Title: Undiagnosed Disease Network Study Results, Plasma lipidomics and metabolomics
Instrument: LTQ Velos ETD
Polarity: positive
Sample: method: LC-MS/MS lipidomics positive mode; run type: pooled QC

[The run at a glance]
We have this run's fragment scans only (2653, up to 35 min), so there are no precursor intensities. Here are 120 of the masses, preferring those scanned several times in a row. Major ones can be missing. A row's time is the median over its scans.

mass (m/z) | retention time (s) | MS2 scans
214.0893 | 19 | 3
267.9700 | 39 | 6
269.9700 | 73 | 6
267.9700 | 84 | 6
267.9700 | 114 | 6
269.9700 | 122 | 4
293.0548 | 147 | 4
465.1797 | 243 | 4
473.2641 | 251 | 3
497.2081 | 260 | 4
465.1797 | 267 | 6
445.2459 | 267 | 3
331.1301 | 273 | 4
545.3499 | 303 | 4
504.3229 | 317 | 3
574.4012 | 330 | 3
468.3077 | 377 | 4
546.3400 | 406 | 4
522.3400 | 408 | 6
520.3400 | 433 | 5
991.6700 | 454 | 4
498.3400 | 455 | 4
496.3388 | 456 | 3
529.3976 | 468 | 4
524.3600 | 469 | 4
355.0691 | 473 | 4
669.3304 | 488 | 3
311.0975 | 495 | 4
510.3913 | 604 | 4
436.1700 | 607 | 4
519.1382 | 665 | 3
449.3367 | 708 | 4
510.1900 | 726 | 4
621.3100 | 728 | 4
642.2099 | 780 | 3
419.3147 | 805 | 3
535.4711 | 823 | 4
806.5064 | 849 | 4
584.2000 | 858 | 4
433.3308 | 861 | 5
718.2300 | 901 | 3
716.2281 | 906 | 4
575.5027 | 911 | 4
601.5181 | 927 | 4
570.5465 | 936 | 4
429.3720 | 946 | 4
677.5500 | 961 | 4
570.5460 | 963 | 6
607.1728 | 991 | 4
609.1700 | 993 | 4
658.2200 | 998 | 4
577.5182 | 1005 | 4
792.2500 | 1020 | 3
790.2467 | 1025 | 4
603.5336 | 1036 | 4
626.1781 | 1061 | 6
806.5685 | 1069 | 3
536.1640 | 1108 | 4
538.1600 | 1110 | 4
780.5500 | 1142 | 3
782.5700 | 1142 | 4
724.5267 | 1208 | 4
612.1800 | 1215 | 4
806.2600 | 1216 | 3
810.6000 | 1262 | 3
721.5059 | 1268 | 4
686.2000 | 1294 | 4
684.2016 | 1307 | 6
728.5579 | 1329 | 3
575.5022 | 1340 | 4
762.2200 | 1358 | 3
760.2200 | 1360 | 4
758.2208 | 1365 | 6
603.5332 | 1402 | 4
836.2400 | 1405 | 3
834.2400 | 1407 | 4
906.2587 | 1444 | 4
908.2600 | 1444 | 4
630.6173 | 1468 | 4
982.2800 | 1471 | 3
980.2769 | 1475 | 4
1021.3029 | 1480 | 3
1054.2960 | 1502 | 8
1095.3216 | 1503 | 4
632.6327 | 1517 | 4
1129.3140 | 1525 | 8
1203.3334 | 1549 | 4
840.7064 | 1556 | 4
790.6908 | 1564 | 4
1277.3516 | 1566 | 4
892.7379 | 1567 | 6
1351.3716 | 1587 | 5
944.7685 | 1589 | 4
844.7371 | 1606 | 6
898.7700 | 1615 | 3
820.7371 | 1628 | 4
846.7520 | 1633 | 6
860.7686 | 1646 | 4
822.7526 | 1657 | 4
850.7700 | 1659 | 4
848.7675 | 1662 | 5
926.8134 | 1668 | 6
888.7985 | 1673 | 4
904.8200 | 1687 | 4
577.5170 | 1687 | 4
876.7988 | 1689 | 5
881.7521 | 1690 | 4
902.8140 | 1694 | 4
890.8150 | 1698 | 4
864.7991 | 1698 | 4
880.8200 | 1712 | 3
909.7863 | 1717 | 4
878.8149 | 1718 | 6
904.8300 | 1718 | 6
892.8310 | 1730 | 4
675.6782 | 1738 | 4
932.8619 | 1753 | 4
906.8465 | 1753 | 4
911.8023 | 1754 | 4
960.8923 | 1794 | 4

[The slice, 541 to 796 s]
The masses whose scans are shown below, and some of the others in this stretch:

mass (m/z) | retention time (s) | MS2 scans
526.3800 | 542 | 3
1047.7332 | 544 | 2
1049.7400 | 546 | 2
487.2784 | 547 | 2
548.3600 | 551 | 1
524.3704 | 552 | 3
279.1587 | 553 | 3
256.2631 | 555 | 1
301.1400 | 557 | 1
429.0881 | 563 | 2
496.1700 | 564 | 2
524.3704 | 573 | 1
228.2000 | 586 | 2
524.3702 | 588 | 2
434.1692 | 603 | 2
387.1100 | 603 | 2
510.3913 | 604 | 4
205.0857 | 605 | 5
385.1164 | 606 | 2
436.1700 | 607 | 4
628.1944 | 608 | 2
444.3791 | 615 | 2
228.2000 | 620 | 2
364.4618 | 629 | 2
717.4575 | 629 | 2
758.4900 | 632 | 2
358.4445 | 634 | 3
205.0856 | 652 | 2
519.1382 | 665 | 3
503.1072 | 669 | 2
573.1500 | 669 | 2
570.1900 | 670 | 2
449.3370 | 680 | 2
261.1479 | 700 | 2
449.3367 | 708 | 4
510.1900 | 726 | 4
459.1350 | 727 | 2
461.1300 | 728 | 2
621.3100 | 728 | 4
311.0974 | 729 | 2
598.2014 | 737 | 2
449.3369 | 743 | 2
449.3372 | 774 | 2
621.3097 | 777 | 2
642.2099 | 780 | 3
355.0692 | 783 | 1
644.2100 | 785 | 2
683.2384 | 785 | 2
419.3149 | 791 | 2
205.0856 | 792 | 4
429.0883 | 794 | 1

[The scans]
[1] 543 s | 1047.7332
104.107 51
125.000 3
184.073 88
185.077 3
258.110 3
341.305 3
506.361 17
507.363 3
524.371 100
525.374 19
Ion formula C52H109N2O14P2+; adduct and structure open. Class: Glycerophospholipids.
Annotated peaks:
104.107 C5H14NO+
184.073 C5H15NO4P+

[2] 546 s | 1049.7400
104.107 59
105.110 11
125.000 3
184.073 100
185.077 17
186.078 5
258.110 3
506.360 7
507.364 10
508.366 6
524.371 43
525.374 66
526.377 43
Tentative composition C52H109N2O14P2+. The selected precursor is its M+2 isotope peak.

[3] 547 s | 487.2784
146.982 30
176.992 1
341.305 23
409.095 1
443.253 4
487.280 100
Likely formula C23H45O7P ([M+Na]+, ion C23H45NaO7P+). Class: Glycerophospholipids.
Annotated peaks:
146.982 C2H5NaO4P+
341.305 C21H41O3+
443.253 C21H41NaO6P+ loss of C2H4O
487.280 C23H45NaO7P+ precursor
Structure candidates for C23H45O7P [M+Na]+, most likely first:
CCCCCCCCCCCCCCCCCC(=O)OCC(O)COP1(=O)OCCO1 (in silico) 19%
something else 81%

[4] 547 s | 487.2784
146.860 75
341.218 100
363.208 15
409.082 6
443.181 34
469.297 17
Tentative composition C23H45NaO7P+. This scan alone may not settle the call.

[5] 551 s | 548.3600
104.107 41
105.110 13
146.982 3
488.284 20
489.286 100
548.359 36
Tentative composition C26H54NNaO7P+. The selected precursor is its M+2 isotope peak.

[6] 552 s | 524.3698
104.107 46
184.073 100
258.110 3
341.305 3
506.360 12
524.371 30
Fragments are those of a lysophosphatidylcholine. Mass fits LPC 18:0, C26H54NO7P, as [M+H]+. The spectrum gives chain length, not branching or attachment site.
Annotated peaks:
104.107 C5H14NO+
184.073 C5H15NO4P+
506.360 C26H53NO6P+ loss of H2O
524.371 C26H55NO7P+ precursor

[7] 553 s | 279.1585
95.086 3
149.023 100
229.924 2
Tentatively Dibutyl phthalate, CCCCOC(=O)c1ccccc1C(=O)OCCCC or a related isomer (C16H22O4, [M+H]+). Class: Benzene and substituted derivatives.
Annotated peaks:
149.023 C8H5O3+

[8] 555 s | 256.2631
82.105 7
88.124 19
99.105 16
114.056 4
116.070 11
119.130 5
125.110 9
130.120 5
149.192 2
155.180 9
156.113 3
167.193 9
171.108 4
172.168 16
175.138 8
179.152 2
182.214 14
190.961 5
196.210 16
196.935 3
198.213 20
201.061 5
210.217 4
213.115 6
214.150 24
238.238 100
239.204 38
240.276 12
Tentative composition C16H34NO+. This scan alone may not settle the call. Some main peaks are unassigned, so the spectrum may be mixed.

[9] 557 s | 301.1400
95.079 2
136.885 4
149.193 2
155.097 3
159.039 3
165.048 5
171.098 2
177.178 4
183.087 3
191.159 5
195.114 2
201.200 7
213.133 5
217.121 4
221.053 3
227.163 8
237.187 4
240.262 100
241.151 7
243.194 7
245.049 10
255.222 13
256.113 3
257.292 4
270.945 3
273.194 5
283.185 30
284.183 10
Ion formula C16H22NaO4+; adduct and structure open. Another ion of the same compound would help confirm this. Some main peaks are unassigned, so the spectrum may be mixed.

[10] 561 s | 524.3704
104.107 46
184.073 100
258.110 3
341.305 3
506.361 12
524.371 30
Lipid: LPC 18:0 (C26H54NO7P, [M+H]+). The spectrum gives chain length, not branching or attachment site.
Annotated peaks:
104.107 C5H14NO+
184.073 C5H15NO4P+
506.361 C26H53NO6P+ loss of H2O
524.371 C26H55NO7P+ precursor

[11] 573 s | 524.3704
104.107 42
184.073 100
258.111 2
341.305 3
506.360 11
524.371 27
LPC 18:0, C26H54NO7P, [M+H]+; lysophosphatidylcholine by its class-specific fragments.
Annotated peaks:
104.107 C5H14NO+
184.073 C5H15NO4P+
506.360 C26H53NO6P+ loss of H2O
524.371 C26H55NO7P+ precursor

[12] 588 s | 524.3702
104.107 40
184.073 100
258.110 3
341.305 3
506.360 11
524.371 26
LPC 18:0, C26H54NO7P, [M+H]+; lysophosphatidylcholine by its class-specific fragments.
Annotated peaks:
104.107 C5H14NO+
184.073 C5H15NO4P+
506.360 C26H53NO6P+ loss of H2O
524.371 C26H55NO7P+ precursor

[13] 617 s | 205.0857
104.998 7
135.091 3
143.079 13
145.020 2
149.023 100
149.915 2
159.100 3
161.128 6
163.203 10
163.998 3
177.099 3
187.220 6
Ion formula C12H13O3+; adduct and structure open.
Annotated peaks:
149.023 C8H5O3+ loss of C4H8

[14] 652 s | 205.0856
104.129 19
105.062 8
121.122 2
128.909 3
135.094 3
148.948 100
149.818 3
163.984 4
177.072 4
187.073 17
Tentative composition C12H13O3+. This scan alone may not settle the call. Some main peaks are unassigned, so the spectrum may be mixed.

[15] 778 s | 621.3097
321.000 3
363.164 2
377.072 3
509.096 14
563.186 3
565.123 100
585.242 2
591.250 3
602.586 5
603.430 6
Ion formula C33H51O7P2+; adduct and structure open. This scan alone may not settle the call. Some main peaks are unassigned, so the spectrum may be mixed.

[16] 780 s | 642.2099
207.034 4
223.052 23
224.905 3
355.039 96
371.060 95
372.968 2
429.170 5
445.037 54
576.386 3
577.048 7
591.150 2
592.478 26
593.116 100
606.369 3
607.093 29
Likely siloxane background ion. This scan alone may not settle the call.

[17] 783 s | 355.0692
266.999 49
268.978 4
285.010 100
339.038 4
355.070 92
Likely siloxane background ion.

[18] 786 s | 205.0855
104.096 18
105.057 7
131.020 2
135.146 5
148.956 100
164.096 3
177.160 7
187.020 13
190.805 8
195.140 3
Tentative composition C12H13O3+. This scan alone may not settle the call. Some main peaks are unassigned, so the spectrum may be mixed.

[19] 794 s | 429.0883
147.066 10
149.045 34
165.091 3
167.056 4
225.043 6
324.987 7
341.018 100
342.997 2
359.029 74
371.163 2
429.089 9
Likely siloxane background ion.

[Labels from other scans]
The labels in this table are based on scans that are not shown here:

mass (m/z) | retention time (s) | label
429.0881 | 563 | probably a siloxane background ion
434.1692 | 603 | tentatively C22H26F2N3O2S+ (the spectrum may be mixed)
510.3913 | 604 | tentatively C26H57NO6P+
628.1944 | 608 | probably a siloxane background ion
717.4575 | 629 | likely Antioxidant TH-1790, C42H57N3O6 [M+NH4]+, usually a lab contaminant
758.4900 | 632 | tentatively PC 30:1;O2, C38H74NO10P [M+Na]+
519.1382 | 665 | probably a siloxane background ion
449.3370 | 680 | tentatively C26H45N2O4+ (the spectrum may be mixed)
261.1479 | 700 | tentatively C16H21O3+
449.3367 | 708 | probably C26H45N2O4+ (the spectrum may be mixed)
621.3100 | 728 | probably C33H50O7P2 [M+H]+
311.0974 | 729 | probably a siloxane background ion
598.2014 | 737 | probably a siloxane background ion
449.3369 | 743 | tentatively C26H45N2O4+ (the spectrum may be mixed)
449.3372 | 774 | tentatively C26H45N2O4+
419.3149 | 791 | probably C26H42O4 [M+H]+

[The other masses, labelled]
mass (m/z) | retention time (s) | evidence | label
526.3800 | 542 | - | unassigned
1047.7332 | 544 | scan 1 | C52H109N2O14P2+
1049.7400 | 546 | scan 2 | perhaps an isotope peak of C52H109N2O14P2+
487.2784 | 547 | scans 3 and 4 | probably C23H45O7P [M+Na]+
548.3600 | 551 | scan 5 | perhaps an isotope peak of C26H54NNaO7P+
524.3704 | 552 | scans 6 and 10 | LPC 18:0, C26H54NO7P [M+H]+
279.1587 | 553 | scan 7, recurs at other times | tentatively Dibutyl phthalate or an isomer, C16H22O4 [M+H]+, usually a lab contaminant (perhaps background, or a peak's tail)
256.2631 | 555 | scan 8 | tentatively C16H34NO+ (the spectrum may be mixed)
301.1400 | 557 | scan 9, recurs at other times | probably C16H22NaO4+ (the spectrum may be mixed) (perhaps background, or a peak's tail)
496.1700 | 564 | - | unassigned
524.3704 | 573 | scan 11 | LPC 18:0, C26H54NO7P [M+H]+
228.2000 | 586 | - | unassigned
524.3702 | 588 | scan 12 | LPC 18:0, C26H54NO7P [M+H]+
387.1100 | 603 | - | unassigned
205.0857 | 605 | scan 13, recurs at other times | C12H13O3+ (perhaps background, or a peak's tail)
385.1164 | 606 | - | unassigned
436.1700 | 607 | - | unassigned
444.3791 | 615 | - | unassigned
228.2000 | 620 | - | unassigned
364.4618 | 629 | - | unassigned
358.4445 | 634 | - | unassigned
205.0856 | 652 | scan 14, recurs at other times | tentatively C12H13O3+ (the spectrum may be mixed) (perhaps background, or a peak's tail)
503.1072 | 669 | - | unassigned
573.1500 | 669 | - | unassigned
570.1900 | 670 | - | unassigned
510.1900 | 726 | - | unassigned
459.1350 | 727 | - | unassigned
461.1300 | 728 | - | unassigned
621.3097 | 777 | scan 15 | probably C33H51O7P2+ (the spectrum may be mixed)
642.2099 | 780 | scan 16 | probably a siloxane background ion
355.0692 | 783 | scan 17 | probably a siloxane background ion
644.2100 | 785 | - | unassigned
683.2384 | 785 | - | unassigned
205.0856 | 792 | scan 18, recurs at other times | tentatively C12H13O3+ (the spectrum may be mixed) (perhaps background, or a peak's tail)
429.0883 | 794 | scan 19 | probably a siloxane background ion